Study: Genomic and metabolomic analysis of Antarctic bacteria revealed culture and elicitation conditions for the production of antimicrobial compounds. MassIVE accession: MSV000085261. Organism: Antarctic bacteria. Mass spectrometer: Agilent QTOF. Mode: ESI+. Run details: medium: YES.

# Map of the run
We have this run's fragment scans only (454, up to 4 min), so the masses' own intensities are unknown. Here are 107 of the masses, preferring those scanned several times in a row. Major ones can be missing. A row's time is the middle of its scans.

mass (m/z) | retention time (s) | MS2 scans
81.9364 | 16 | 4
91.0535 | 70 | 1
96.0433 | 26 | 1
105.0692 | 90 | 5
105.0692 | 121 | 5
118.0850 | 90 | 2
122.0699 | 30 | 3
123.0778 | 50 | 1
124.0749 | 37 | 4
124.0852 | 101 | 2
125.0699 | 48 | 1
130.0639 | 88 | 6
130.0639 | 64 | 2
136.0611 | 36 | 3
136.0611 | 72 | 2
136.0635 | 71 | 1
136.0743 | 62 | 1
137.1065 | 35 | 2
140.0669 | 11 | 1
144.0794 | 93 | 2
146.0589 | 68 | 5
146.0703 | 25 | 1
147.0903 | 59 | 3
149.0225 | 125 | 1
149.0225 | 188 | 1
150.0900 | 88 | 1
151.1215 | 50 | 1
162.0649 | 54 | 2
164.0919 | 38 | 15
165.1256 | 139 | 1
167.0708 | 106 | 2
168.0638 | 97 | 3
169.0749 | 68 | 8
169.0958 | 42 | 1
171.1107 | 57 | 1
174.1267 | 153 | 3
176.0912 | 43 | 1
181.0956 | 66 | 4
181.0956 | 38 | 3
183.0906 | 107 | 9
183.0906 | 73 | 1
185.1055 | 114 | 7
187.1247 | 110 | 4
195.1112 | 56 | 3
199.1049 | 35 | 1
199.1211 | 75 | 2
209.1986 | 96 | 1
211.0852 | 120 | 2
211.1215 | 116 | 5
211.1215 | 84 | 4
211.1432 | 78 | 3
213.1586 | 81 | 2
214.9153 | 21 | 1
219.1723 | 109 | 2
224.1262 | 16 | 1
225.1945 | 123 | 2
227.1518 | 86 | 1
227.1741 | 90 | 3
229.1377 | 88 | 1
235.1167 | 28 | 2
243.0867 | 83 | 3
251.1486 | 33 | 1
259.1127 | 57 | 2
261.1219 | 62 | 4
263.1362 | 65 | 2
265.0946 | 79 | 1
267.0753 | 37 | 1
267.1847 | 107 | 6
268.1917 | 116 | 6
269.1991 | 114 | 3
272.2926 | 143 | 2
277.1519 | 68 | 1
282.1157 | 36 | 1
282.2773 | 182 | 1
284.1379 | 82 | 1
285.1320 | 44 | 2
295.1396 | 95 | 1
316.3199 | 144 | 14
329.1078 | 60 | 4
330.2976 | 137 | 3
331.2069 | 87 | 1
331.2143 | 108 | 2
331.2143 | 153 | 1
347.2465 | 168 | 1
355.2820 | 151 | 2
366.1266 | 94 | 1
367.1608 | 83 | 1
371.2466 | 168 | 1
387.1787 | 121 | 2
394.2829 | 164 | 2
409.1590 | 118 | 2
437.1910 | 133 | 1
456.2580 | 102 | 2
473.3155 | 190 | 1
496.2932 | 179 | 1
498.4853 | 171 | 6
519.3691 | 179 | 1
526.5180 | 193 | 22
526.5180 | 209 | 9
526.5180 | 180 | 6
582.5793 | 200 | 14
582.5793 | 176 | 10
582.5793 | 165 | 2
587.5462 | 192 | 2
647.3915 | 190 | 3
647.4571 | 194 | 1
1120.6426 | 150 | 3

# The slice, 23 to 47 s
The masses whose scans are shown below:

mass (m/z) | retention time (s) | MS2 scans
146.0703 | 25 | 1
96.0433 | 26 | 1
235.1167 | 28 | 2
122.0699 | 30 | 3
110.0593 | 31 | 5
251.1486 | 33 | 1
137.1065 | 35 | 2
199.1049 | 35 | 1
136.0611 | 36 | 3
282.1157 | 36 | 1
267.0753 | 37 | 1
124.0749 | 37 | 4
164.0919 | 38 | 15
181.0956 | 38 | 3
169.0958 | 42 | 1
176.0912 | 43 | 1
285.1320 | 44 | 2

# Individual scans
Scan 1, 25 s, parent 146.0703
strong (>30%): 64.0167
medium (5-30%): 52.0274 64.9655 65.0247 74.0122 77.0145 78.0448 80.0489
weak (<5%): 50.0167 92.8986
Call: C8H8N3+ fits the precursor's mass; [M+H]+ of C8H7N3. Structure not assigned.
Peak assignments: 80.0489: C5H6N+ (loss of C3H2N2) | 77.0145: C4HN2+ (loss of C4H7N) | 64.0167: C4H2N+ (loss of C4H6N2)

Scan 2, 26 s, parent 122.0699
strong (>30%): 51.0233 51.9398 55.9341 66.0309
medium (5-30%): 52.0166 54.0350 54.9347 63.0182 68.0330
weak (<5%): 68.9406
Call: Best ion formula, uncertain: C6H8N3+. This ion alone may not settle the call. Some main peaks are unassigned, so the spectrum may be mixed.

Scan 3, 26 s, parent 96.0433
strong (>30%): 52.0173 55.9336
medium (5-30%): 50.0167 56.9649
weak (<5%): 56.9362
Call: Best ion formula, uncertain: C5H6NO+. Some main peaks are unassigned, so the spectrum may be mixed.

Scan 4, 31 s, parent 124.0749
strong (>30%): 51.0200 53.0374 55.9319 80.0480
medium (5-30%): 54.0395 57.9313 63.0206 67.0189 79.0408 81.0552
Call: Likely formula C7H9NO ([M+H]+, ion C7H10NO+). Estimated probability 0.90.
Peak assignments: 80.0480: C5H6N+ (loss of C2H4O) | 67.0189: C4H3O+ (loss of C3H7N) | 53.0374: C4H5+ (loss of C3H5NO)
Chance of each structure for C7H10NO [M]+: 2-pyridin-1-ium-1-ylethanol, OCC[n+]1ccccc1, p=17% | none of these, p=83%

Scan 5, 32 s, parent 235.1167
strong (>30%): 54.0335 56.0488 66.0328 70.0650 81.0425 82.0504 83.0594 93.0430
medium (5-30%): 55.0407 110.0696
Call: [M+H]+ of C11H14N4O2; a weak lead is Cyclo(his-pro), O=C1C(Cc2cnc[nH]2)N=C(O)C2CCCN12 or something close to it. Estimated probability 0.67. Class: Carboxylic acids and derivatives.
Peak assignments: 110.0696: C5H8N3+ | 93.0430: C5H5N2+ | 83.0594: C4H7N2+ | 70.0650: C4H8N+ | 66.0328: C4H4N+ | 56.0488: C3H6N+ | 54.0335: C3H4N+
Chance of each structure for C11H14N4O2 [M+H]+: Cyclo(his-pro), O=C1C(Cc2cnc[nH]2)N=C(O)C2CCCN12, p=35% | none of these, p=65%

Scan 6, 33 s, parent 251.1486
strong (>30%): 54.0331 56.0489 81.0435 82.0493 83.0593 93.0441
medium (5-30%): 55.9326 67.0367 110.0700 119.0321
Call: By mass alone: 56.0489 C3H6N+, 54.0331 C3H4N+. No formula scored well. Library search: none.

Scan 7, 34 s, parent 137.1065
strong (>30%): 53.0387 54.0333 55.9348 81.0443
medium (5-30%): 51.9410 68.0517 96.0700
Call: Likely formula C8H12N2 ([M+H]+, ion C8H13N2+). Estimated probability 0.83.
Peak assignments: 81.0443: C4H5N2+ (loss of C4H8) | 54.0333: C3H4N+ (loss of C5H9N) | 53.0387: C4H5+ (loss of C4H8N2)

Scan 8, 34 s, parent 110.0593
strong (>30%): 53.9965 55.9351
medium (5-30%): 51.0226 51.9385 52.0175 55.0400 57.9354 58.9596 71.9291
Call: Composition C6H8NO+; not identified further. This scan alone may not settle the call. Some main peaks are unassigned, so the spectrum may be mixed.

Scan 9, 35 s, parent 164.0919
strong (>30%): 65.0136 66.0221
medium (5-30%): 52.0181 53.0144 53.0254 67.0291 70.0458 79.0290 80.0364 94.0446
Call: [M+H]+ of C7H9N5, probably 6-dimethylaminopurine, CN(C)c1ncnc2nc[nH]c12. Estimated probability 0.86.
Peak assignments: 79.0290: C4H3N2+ (loss of C3H7N3) | 67.0291: C3H3N2+ (loss of C4H7N3) | 65.0136: C3HN2+ (loss of C4H9N3) | 53.0144: C2HN2+ | 52.0181: C3H2N+
Chance of each structure for C7H9N5 [M+H]+: 6-dimethylaminopurine, CN(C)c1ncnc2nc[nH]c12, p=86% | none of these, p=14%

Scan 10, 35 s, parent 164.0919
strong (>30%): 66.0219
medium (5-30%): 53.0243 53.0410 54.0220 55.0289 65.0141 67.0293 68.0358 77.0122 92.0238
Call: [M+H]+ of C7H9N5, probably 6-dimethylaminopurine, CN(C)c1ncnc2nc[nH]c12. Estimated probability 0.86.
Peak assignments: 92.0238: C4H2N3+ (loss of C3H8N2) | 77.0122: C4HN2+ (loss of C3H9N3) | 67.0293: C3H3N2+ (loss of C4H7N3) | 65.0141: C3HN2+ (loss of C4H9N3) | 55.0289: C2H3N2+
Chance of each structure for C7H9N5 [M+H]+: 6-dimethylaminopurine, CN(C)c1ncnc2nc[nH]c12, p=86% | none of these, p=14%

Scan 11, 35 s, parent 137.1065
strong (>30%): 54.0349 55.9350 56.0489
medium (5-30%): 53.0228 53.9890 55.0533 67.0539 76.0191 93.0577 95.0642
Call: Likely formula C8H12N2 ([M+H]+, ion C8H13N2+). Estimated probability 0.98.
Peak assignments: 67.0539: C5H7+ (loss of C3H6N2) | 56.0489: C3H6N+ (loss of C5H7N) | 55.0533: C4H7+ (loss of C4H6N2) | 54.0349: C3H4N+ (loss of C5H9N)
Chance of each structure for C8H12N2 [M+H]+: 2,3,5,6-Tetramethylpyrazine, Cc1nc(C)c(C)nc1C, p=34% | none of these, p=66%

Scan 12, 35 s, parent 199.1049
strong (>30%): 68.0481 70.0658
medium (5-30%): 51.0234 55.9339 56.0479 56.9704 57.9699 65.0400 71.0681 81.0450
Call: Best ion formula, uncertain: C9H15N2O3+. This scan alone may not settle the call. Estimated probability 0.69.
Peak assignments: 81.0450: C4H5N2+ | 70.0658: C4H8N+ | 68.0481: C4H6N+ | 65.0400: C5H5+ | 56.0479: C3H6N+ | 51.0234: C4H3+

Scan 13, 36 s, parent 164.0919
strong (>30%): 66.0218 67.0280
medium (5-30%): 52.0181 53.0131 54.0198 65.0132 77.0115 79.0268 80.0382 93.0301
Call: [M+H]+ of C7H9N5, probably 6-dimethylaminopurine, CN(C)c1ncnc2nc[nH]c12. Estimated probability 0.87.
Peak assignments: 65.0132: C3HN2+ (loss of C4H9N3) | 53.0131: C2HN2+ | 52.0181: C3H2N+
Chance of each structure for C7H9N5 [M+H]+: 6-dimethylaminopurine, CN(C)c1ncnc2nc[nH]c12, p=87% | none of these, p=13%

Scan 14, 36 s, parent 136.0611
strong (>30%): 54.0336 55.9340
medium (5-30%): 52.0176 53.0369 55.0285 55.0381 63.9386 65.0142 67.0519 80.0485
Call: Composition C5H6N5+; not identified further. Estimated probability 0.98.
Peak assignments: 65.0142: C3HN2+ (loss of C2H5N3) | 55.0285: C2H3N2+ (loss of C3H3N3) | 54.0336: C3H4N+ (loss of C2H2N4) | 52.0176: C3H2N+ (loss of C2H4N4)

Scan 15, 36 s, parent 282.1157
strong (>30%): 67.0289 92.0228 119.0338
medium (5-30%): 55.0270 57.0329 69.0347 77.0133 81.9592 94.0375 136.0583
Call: Best ion formula, uncertain: C11H16N5O4+. This scan alone may not settle the call. Estimated probability 0.78.
Peak assignments: 92.0228: C4H2N3+ | 77.0133: C4HN2+ | 69.0347: C4H5O+ | 67.0289: C3H3N2+ | 57.0329: C3H5O+

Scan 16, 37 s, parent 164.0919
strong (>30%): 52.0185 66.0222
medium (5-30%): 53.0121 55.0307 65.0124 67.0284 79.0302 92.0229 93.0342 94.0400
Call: [M+H]+ of C7H9N5, probably 6-dimethylaminopurine, CN(C)c1ncnc2nc[nH]c12. Estimated probability 0.86.
Peak assignments: 94.0400: C4H4N3+ (loss of C3H6N2) | 92.0229: C4H2N3+ (loss of C3H8N2) | 79.0302: C4H3N2+ (loss of C3H7N3) | 65.0124: C3HN2+ (loss of C4H9N3) | 53.0121: C2HN2+ | 52.0185: C3H2N+
Chance of each structure for C7H9N5 [M+H]+: 6-dimethylaminopurine, CN(C)c1ncnc2nc[nH]c12, p=86% | none of these, p=14%

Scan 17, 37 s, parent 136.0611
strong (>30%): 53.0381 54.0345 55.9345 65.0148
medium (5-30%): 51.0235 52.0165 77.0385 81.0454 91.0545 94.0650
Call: Composition C5H6N5+; not identified further. Estimated probability 1.00.
Peak assignments: 81.0454: C4H5N2+ (loss of CHN3) | 65.0148: C3HN2+ (loss of C2H5N3) | 54.0345: C3H4N+ (loss of C2H2N4) | 52.0165: C3H2N+ (loss of C2H4N4)

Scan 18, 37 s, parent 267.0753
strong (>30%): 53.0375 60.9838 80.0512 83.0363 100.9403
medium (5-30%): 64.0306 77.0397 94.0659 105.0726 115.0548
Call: [M+H]+ of C15H10N2O3; best candidate, uncertain: 4-hydroxy-3-(pyridin-3-yliminomethyl)chromen-2-one, O=c1oc2ccccc2c(O)c1C=Nc1cccnc1. This scan alone may not settle the call. Estimated probability 0.60.
Peak assignments: 115.0548: C9H7+ | 77.0397: C6H5+ | 53.0375: C4H5+
Chance of each structure for C15H10N2O3 [M+H]+: 4-hydroxy-3-(pyridin-3-yliminomethyl)chromen-2-one, O=c1oc2ccccc2c(O)c1C=Nc1cccnc1, p=60% | none of these, p=40%

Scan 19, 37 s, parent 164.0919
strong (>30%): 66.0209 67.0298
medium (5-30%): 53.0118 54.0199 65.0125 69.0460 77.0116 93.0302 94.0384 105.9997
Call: [M+H]+ of C7H9N5, probably 6-dimethylaminopurine, CN(C)c1ncnc2nc[nH]c12. Estimated probability 0.84.
Peak assignments: 94.0384: C4H4N3+ (loss of C3H6N2) | 77.0116: C4HN2+ (loss of C3H9N3) | 69.0460: C3H5N2+ (loss of C4H5N3) | 67.0298: C3H3N2+ (loss of C4H7N3) | 65.0125: C3HN2+ (loss of C4H9N3) | 53.0118: C2HN2+
Chance of each structure for C7H9N5 [M+H]+: 6-dimethylaminopurine, CN(C)c1ncnc2nc[nH]c12, p=84% | none of these, p=16%

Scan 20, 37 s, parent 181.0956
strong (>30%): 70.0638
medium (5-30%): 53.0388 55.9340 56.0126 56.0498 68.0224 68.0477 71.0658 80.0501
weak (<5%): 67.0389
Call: Composition C9H13N2O2+; not identified further. Estimated probability 0.99.
Peak assignments: 80.0501: C5H6N+ | 70.0638: C4H8N+ | 68.0477: C4H6N+ | 56.0498: C3H6N+ | 56.0126: C2H2NO+ | 53.0388: C4H5+

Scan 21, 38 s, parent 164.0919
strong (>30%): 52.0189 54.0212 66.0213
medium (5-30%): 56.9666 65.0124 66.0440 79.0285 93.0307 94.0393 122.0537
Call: [M+H]+ of C7H9N5, probably 6-dimethylaminopurine, CN(C)c1ncnc2nc[nH]c12. Estimated probability 0.86.
Peak assignments: 94.0393: C4H4N3+ (loss of C3H6N2) | 79.0285: C4H3N2+ (loss of C3H7N3) | 65.0124: C3HN2+ (loss of C4H9N3) | 52.0189: C3H2N+
Chance of each structure for C7H9N5 [M+H]+: 6-dimethylaminopurine, CN(C)c1ncnc2nc[nH]c12, p=86% | none of these, p=14%

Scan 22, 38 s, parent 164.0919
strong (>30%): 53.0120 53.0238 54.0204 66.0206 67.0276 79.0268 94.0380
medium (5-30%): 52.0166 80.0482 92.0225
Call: Likely formula C7H9N5 ([M+H]+, ion C7H10N5+). Estimated probability 0.95.
Peak assignments: 92.0225: C4H2N3+ (loss of C3H8N2) | 80.0482: C5H6N+ (loss of C2H4N4) | 67.0276: C3H3N2+ (loss of C4H7N3) | 53.0120: C2HN2+ | 52.0166: C3H2N+
Chance of each structure for C7H9N5 [M+H]+: 6-dimethylaminopurine, CN(C)c1ncnc2nc[nH]c12, p=44% | N,N-dimethylpurin-4-amine, CN(C)C12N=CN=CC1=NC=N2, p=5% | none of these, p=51%

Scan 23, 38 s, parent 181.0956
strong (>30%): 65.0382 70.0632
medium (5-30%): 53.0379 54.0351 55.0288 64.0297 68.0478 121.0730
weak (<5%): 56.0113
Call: Composition C9H13N2O2+; not identified further. Estimated probability 1.00.
Peak assignments: 68.0478: C4H6N+ | 65.0382: C5H5+ | 55.0288: C2H3N2+ | 54.0351: C3H4N+ | 53.0379: C4H5+

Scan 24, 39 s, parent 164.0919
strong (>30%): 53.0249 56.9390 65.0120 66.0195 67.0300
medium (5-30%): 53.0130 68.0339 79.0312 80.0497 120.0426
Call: [M+H]+ of C7H9N5, probably 6-dimethylaminopurine, CN(C)c1ncnc2nc[nH]c12. Estimated probability 0.85.
Peak assignments: 80.0497: C5H6N+ (loss of C2H4N4) | 67.0300: C3H3N2+ (loss of C4H7N3) | 65.0120: C3HN2+ (loss of C4H9N3) | 53.0130: C2HN2+
Chance of each structure for C7H9N5 [M+H]+: 6-dimethylaminopurine, CN(C)c1ncnc2nc[nH]c12, p=85% | none of these, p=15%

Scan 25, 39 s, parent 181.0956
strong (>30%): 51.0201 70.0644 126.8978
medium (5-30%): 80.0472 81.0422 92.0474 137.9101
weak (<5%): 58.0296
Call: Composition C9H13N2O2+; not identified further. This scan alone may not settle the call. Some main peaks are unassigned, so the spectrum may be mixed.

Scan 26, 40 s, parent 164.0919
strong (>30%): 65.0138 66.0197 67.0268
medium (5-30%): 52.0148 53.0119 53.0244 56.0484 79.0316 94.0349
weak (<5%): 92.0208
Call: [M+H]+ of C7H9N5, probably 6-dimethylaminopurine, CN(C)c1ncnc2nc[nH]c12. Estimated probability 0.86.
Peak assignments: 65.0138: C3HN2+ (loss of C4H9N3) | 56.0484: C3H6N+ | 53.0119: C2HN2+
Chance of each structure for C7H9N5 [M+H]+: 6-dimethylaminopurine, CN(C)c1ncnc2nc[nH]c12, p=86% | none of these, p=14%

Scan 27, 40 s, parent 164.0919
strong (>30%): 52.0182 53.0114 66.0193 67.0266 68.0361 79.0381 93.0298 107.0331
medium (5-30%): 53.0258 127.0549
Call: Likely formula C7H9N5 ([M+H]+, ion C7H10N5+). Some main peaks are unassigned, so the spectrum may be mixed.

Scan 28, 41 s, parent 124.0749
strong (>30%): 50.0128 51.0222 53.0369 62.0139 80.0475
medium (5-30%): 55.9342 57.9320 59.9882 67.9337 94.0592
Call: Composition C7H10NO+; not identified further. This scan alone may not settle the call. Some main peaks are unassigned, so the spectrum may be mixed.

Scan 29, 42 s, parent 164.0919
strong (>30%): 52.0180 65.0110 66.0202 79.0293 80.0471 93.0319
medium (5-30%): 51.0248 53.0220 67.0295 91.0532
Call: Likely formula C7H9N5 ([M+H]+, ion C7H10N5+). Estimated probability 0.87.
Peak assignments: 79.0293: C4H3N2+ (loss of C3H7N3) | 67.0295: C3H3N2+ (loss of C4H7N3) | 52.0180: C3H2N+
Chance of each structure: 6-dimethylaminopurine, CN(C)c1ncnc2nc[nH]c12 as [M+H]+, p=34% | 3,9-dimethyladenine, Cn1cnc2c(N)nc[n+](C)c21 as [M]+, p=9% | none of these, p=57%

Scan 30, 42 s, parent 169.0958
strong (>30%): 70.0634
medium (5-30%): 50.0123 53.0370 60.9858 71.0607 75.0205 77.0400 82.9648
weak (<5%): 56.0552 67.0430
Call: Best ion formula, uncertain: C8H13N2O2+. Estimated probability 0.62.
Peak assignments: 71.0607: C3H7N2+ (loss of C5H6O2) | 70.0634: C4H8N+ (loss of C4H5NO2) | 53.0370: C4H5+

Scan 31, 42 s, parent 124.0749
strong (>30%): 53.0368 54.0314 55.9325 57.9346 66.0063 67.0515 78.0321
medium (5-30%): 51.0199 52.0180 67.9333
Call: Composition C7H10NO+; not identified further. This scan alone may not settle the call. Some main peaks are unassigned, so the spectrum may be mixed.

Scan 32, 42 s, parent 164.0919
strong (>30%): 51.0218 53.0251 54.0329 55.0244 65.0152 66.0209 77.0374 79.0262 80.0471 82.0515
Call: Likely formula C7H9N5 ([M+H]+, ion C7H10N5+). Estimated probability 0.73.
Peak assignments: 54.0329: C3H4N+ | 51.0218: C4H3+
Chance of each structure: 3,9-dimethyladenine, Cn1cnc2c(N)nc[n+](C)c21 as [M]+, p=14% | 2-(azidomethyl)-1-cyclopropylimidazole, [N-]=[N+]=NCc1nccn1C1CC1 as [M+H]+, p=8% | none of these, p=78%

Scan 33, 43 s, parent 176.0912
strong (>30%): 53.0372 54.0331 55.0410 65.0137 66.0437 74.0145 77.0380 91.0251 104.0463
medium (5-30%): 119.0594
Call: Best ion formula, uncertain: C8H10N5+. This scan alone may not settle the call.

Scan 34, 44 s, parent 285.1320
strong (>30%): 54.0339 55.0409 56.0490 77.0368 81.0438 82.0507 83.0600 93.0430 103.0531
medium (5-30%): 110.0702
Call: By mass alone: 56.0490 C3H6N+, 54.0339 C3H4N+. Tentative formulas, best first: C15H17N4O2+ 0.14. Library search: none.

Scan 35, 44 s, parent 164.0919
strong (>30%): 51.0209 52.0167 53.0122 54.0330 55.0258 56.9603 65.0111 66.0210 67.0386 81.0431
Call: Composition C7H10N5+; not identified further. This scan alone may not settle the call. Some main peaks are unassigned, so the spectrum may be mixed.

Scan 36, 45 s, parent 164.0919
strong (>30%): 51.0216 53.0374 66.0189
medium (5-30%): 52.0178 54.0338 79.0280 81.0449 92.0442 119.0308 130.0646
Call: Composition C7H10N5+; not identified further. This scan alone may not settle the call. Some main peaks are unassigned, so the spectrum may be mixed.

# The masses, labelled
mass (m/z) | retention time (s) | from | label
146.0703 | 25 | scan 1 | probably C8H7N3 [M+H]+
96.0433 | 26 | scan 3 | tentatively C5H6NO+ (the spectrum may be mixed)
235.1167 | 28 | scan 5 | tentatively Cyclo(his-pro) or an isomer, C11H14N4O2 [M+H]+
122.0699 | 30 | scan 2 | tentatively C6H8N3+ (the spectrum may be mixed)
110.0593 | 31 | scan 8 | probably C6H8NO+ (the spectrum may be mixed)
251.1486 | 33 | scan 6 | unlabelled
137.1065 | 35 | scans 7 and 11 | probably C8H12N2 [M+H]+
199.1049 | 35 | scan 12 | tentatively C9H15N2O3+
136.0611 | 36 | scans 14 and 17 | C5H6N5+
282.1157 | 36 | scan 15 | tentatively C11H16N5O4+
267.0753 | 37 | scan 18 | tentatively 4-hydroxy-3-(pyridin-3-yliminomethyl)chromen-2-one, C15H10N2O3 [M+H]+
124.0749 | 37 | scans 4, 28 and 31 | probably C7H9NO [M+H]+
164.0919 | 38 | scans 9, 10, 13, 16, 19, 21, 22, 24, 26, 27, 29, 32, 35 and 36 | likely 6-dimethylaminopurine, C7H9N5 [M+H]+
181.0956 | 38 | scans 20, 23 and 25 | C9H13N2O2+
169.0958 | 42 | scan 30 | tentatively C8H13N2O2+
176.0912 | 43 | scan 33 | tentatively C8H10N5+
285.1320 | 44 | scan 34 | unlabelled